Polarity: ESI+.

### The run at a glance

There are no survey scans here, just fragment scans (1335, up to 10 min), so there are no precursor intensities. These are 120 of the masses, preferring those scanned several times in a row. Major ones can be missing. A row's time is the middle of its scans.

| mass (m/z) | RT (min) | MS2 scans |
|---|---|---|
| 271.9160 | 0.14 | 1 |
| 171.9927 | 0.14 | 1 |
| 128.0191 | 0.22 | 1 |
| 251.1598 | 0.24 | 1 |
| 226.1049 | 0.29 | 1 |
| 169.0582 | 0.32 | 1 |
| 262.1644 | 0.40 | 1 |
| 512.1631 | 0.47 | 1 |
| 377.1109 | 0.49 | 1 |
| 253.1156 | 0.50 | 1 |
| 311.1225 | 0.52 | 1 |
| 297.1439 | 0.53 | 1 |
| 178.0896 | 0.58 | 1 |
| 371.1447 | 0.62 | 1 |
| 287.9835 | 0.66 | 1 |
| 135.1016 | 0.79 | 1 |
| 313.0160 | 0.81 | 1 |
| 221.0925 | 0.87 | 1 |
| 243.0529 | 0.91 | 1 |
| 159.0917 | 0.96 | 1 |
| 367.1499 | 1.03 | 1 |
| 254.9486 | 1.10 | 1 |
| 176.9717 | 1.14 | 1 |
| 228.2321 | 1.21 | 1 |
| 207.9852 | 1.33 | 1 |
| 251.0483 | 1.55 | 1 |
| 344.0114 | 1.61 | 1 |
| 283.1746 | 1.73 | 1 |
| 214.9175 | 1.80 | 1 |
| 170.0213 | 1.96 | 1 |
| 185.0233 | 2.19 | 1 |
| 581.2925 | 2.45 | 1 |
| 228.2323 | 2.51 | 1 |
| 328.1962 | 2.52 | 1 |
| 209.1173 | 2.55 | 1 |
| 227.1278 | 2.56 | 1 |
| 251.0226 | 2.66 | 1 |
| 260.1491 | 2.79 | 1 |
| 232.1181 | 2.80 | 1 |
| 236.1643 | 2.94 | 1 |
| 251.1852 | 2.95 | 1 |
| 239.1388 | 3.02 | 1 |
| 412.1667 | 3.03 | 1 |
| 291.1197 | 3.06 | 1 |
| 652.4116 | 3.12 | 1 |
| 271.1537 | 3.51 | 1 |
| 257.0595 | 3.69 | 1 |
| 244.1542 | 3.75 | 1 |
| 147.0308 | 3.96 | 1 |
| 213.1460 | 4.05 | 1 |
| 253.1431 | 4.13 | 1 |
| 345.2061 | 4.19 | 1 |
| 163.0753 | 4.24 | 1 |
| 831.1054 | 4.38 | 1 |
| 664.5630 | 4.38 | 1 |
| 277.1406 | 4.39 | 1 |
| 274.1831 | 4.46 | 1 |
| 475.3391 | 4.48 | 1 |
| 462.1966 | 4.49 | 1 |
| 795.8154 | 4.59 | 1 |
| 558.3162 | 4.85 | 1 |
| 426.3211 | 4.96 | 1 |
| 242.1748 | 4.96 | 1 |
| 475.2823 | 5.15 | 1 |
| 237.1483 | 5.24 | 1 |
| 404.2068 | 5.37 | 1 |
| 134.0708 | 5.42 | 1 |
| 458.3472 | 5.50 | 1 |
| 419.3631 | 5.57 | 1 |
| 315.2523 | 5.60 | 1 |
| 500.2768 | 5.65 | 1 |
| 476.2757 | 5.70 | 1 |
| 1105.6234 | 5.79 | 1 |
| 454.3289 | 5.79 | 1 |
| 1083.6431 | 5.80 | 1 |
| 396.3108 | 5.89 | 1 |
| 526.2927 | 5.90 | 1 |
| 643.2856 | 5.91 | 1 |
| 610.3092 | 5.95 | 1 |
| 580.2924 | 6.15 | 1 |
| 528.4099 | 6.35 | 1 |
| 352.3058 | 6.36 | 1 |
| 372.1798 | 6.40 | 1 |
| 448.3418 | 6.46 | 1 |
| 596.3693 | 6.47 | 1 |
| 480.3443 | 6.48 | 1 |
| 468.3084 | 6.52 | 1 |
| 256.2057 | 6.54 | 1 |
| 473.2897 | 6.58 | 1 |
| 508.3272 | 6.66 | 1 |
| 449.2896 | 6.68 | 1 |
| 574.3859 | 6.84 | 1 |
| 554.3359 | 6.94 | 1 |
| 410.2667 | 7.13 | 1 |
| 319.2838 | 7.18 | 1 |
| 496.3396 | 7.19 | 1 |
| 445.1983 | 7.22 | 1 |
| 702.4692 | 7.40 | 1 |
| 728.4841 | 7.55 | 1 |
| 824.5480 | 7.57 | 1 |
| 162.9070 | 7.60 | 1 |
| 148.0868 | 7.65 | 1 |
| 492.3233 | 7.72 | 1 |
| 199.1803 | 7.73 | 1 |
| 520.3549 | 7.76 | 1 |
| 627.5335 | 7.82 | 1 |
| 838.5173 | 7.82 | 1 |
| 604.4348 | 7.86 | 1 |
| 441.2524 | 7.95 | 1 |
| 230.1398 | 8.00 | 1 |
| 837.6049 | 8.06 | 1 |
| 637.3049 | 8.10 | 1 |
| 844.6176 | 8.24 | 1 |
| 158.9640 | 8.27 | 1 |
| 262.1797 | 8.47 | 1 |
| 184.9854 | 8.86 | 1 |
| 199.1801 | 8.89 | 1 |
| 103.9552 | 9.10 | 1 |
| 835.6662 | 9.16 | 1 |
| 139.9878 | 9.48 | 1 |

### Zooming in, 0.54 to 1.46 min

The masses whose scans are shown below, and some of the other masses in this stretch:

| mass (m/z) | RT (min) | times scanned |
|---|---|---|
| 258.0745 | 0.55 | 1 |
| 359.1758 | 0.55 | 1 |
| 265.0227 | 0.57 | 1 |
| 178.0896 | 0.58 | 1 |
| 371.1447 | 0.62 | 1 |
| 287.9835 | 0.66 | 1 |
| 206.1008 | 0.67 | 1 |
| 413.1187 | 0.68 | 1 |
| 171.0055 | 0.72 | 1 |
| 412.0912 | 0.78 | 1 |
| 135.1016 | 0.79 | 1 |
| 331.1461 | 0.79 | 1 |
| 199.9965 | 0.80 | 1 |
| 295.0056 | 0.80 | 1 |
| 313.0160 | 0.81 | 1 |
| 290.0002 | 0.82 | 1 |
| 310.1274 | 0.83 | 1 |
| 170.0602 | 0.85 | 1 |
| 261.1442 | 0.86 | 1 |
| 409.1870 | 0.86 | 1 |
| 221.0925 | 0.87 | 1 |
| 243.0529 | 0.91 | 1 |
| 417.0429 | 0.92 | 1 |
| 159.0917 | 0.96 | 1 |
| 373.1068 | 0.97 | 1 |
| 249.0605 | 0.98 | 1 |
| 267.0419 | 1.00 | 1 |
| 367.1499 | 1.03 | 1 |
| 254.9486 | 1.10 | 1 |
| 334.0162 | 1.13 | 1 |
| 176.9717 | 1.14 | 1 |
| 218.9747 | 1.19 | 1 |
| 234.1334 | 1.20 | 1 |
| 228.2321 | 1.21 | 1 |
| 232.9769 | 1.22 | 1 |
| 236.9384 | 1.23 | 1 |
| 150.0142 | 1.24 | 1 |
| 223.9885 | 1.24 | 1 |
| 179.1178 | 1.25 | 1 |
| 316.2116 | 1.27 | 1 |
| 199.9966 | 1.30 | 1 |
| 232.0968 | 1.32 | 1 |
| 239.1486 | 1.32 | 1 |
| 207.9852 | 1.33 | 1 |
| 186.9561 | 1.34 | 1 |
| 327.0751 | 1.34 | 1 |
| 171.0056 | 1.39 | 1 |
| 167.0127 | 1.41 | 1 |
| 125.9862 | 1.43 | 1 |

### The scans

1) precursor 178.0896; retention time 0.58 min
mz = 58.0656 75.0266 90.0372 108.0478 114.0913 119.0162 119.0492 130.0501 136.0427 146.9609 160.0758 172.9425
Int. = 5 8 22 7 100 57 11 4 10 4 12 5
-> Best ion formula, uncertain: C7H16NO2S+. Estimated probability 0.69.
Peak assignments:
58.0656 C3H8N+
75.0266 C3H7S+
90.0372 C3H8NS+ (C4H8O2 lost)
108.0478 C3H10NOS+ (C4H6O lost)
114.0913 C6H12NO+ (CH4OS lost)
119.0162 C4H7O2S+ (C3H9N lost)
136.0427 C4H10NO2S+ (C3H6 lost)

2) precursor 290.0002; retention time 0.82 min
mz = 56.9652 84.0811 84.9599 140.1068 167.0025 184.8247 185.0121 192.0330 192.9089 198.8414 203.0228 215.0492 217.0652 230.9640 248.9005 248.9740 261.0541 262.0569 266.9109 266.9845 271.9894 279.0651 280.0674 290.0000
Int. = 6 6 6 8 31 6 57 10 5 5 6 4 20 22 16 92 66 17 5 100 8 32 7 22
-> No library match. No formula scored well. By mass alone: 84.0811 C5H10N+.

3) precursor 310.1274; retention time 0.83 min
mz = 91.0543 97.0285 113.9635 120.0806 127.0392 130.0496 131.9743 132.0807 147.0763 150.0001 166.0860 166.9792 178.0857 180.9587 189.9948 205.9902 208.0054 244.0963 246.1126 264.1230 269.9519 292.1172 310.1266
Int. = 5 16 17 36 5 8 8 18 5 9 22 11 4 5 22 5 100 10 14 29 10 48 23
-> Best ion formula, uncertain: C15H20NO6+. Estimated probability 0.80.
Peak assignments:
91.0543 C7H7+
97.0285 C5H5O2+
120.0806 C8H10N+
127.0392 C6H7O3+
130.0496 C5H8NO3+
132.0807 C9H10N+
166.0860 C9H12NO2+
178.0857 C10H12NO2+
244.0963 C14H14NO3+
246.1126 C14H16NO3+ (CH2O2 + H2O lost)
264.1230 C14H18NO4+ (CH2O2 lost)
292.1172 C15H18NO5+ (H2O lost)
310.1266 C15H20NO6+ precursor

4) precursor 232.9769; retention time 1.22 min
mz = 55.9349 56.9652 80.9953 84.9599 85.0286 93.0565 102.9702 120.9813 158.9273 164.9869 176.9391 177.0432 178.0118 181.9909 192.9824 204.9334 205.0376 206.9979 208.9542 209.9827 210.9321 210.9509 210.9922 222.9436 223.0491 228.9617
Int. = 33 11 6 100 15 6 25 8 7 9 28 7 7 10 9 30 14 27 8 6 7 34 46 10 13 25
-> Likely inorganic or metal-containing ion. Estimated probability 0.80.

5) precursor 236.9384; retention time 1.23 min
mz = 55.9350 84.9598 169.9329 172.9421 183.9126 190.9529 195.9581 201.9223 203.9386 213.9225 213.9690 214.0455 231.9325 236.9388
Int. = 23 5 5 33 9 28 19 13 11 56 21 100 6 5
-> Likely inorganic or metal-containing ion. Estimated probability 0.80.

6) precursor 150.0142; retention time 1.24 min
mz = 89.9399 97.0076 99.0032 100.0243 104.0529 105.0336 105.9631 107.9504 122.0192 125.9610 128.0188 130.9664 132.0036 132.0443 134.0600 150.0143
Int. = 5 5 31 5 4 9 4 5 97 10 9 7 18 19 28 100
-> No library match. No formula scored well. Precursor loses H2O to 132.0036, CO to 122.0192.

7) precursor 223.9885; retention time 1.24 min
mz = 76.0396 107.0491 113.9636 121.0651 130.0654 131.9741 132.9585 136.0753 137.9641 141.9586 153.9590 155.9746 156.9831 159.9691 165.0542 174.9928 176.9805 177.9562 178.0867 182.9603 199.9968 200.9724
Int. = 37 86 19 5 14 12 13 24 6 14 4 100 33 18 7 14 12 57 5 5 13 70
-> Likely inorganic or metal-containing ion. Estimated probability 0.80.

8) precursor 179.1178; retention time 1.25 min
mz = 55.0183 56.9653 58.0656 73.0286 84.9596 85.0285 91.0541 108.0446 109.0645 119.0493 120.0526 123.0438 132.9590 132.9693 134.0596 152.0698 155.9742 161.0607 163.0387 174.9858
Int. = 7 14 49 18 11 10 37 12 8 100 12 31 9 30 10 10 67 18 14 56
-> The ion is C10H15N2O+. Another ion of the same compound would help confirm this.

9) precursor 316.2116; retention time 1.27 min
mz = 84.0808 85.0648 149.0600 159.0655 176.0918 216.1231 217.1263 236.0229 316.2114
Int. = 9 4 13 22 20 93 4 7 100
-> [M+H]+ of C16H29NO5; best candidate, uncertain: COC(=O)CCC(=O)OCCN1C(C)(C)CC(O)CC1(C)C. Estimated probability 0.64.
Peak assignments:
84.0808 C5H10N+
85.0648 C5H9O+
149.0600 C9H9O2+
159.0655 C7H11O4+
176.0918 C7H14NO4+
216.1231 C10H18NO4+
316.2114 C16H30NO5+ precursor
Possible structures for C16H29NO5 [M+H]+ (probability):
0.64 COC(=O)CCC(=O)OCCN1C(C)(C)CC(O)CC1(C)C
0.06 C=C(CC(=O)OC)OOCCN1C(C)(C)CC(O)CC1(C)C
0.03 COC(=O)CCC(=O)OCCN1C(C)(C)CCC(O)C1(C)C
0.27 other

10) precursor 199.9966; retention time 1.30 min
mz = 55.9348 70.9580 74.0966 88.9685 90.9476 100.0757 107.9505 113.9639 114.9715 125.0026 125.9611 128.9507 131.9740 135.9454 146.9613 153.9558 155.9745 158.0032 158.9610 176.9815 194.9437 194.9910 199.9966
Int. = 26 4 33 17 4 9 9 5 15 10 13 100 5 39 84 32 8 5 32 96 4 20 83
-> Likely inorganic or metal-containing ion. Estimated probability 0.80.

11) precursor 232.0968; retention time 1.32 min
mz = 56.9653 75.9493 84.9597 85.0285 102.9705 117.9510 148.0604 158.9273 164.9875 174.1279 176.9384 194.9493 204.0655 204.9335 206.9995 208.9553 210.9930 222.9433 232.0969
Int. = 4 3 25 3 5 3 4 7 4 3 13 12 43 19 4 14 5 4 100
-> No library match. No formula scored well. Precursor loses C2H4 to 204.0655. By mass alone: 85.0285 C4H5O2+.

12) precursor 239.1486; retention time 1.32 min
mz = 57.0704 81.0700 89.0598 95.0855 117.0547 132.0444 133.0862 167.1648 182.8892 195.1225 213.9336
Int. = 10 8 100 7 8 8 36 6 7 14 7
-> Likely pentaethylene glycol, OCCOCCOCCOCCOCCO (C10H22O6, [M+H]+). Estimated probability 0.74.
Peak assignments:
57.0704 C4H9+
81.0700 C6H9+
89.0598 C4H9O2+
95.0855 C7H11+
117.0547 C5H9O3+
133.0862 C6H13O3+
195.1225 C8H19O5+ (C2H4O lost)
Possible structures for C10H22O6 [M+H]+ (probability):
0.74 pentaethylene glycol, OCCOCCOCCOCCOCCO
0.26 other

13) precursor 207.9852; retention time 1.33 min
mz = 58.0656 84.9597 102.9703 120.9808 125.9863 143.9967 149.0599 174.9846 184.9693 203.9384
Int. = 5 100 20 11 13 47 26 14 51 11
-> Likely inorganic or metal-containing ion. Estimated probability 0.80.

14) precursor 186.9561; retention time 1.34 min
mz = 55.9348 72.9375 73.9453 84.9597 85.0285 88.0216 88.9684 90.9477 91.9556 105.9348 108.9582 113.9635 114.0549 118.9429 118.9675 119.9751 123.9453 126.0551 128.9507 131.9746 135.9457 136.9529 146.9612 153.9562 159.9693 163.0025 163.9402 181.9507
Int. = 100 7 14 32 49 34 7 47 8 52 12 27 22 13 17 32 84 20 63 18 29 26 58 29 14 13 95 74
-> Likely inorganic or metal-containing ion. Estimated probability 0.80.

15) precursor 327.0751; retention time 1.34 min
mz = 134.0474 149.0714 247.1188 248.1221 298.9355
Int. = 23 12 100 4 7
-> Best ion formula, uncertain: C12H15N4O5S+. Estimated probability 0.68.
Peak assignments:
134.0474 C7H6N2O+•
149.0714 C8H9N2O+
247.1188 C12H15N4O2+ (SO3 lost)

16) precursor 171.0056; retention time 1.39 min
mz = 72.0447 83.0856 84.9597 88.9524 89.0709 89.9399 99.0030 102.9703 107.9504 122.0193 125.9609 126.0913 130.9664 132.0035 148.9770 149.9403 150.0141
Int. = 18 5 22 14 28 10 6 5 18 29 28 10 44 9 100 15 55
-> Likely inorganic or metal-containing ion. Estimated probability 0.80.

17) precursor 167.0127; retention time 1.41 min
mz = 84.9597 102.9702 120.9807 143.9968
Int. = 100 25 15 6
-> Likely inorganic or metal-containing ion. Estimated probability 0.80.

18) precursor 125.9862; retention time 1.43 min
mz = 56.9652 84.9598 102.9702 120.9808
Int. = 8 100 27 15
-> Probably not a sample metabolite as such: calcium adduct ion, CaC3H4NO2+. Estimated probability 0.65.

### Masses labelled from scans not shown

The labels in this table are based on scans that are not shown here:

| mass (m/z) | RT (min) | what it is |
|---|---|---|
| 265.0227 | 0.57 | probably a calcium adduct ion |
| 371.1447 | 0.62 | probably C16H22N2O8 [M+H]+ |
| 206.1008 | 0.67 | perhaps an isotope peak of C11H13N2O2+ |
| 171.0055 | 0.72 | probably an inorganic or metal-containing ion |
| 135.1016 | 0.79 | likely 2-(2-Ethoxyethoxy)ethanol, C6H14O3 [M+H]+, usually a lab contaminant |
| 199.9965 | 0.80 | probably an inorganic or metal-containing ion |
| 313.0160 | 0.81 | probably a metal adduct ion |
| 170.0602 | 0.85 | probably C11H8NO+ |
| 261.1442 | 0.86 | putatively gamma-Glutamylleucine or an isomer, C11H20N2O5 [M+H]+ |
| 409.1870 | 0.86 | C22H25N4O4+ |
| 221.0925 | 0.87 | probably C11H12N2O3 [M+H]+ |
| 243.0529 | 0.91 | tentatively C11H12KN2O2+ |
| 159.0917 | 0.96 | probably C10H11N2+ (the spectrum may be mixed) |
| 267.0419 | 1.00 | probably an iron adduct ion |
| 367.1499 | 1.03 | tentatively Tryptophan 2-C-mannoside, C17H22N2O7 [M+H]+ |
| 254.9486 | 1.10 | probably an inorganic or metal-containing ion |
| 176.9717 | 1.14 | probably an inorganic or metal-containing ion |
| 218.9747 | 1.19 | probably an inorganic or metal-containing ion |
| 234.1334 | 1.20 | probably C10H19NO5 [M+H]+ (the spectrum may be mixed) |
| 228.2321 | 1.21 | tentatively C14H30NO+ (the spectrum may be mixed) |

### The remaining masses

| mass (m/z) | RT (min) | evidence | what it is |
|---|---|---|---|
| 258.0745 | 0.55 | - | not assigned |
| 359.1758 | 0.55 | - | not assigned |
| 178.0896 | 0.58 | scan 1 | tentatively C7H16NO2S+ |
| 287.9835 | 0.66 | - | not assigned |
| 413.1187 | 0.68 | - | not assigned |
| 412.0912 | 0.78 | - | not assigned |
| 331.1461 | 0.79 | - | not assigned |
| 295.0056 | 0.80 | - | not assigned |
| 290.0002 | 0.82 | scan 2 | not assigned |
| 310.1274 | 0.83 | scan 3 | tentatively C15H20NO6+ |
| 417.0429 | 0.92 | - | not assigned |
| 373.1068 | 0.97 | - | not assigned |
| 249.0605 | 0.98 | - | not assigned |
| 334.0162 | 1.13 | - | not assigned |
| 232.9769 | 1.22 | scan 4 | probably an inorganic or metal-containing ion |
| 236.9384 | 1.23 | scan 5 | probably an inorganic or metal-containing ion |
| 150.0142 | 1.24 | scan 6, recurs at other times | not assigned (perhaps background, or a peak's tail) |
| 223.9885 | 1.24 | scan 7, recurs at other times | probably an inorganic or metal-containing ion (perhaps background, or a peak's tail) |
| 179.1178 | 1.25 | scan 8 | probably C10H15N2O+ |
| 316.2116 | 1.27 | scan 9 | tentatively COC(=O)CCC(=O)OCCN1C(C)(C)CC(O)CC1(C)C, C16H29NO5 [M+H]+, usually a lab contaminant |
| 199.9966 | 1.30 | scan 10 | probably an inorganic or metal-containing ion |
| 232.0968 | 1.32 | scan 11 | not assigned |
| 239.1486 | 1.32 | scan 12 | likely pentaethylene glycol, C10H22O6 [M+H]+, usually a lab contaminant |
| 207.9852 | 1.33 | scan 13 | probably an inorganic or metal-containing ion |
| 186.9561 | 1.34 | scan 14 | probably an inorganic or metal-containing ion |
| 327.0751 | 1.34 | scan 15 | tentatively C12H15N4O5S+ |
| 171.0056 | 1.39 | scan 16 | probably an inorganic or metal-containing ion |
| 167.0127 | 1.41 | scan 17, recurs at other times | probably an inorganic or metal-containing ion (perhaps background, or a peak's tail) |
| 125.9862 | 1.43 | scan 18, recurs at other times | probably a calcium adduct ion (perhaps background, or a peak's tail) |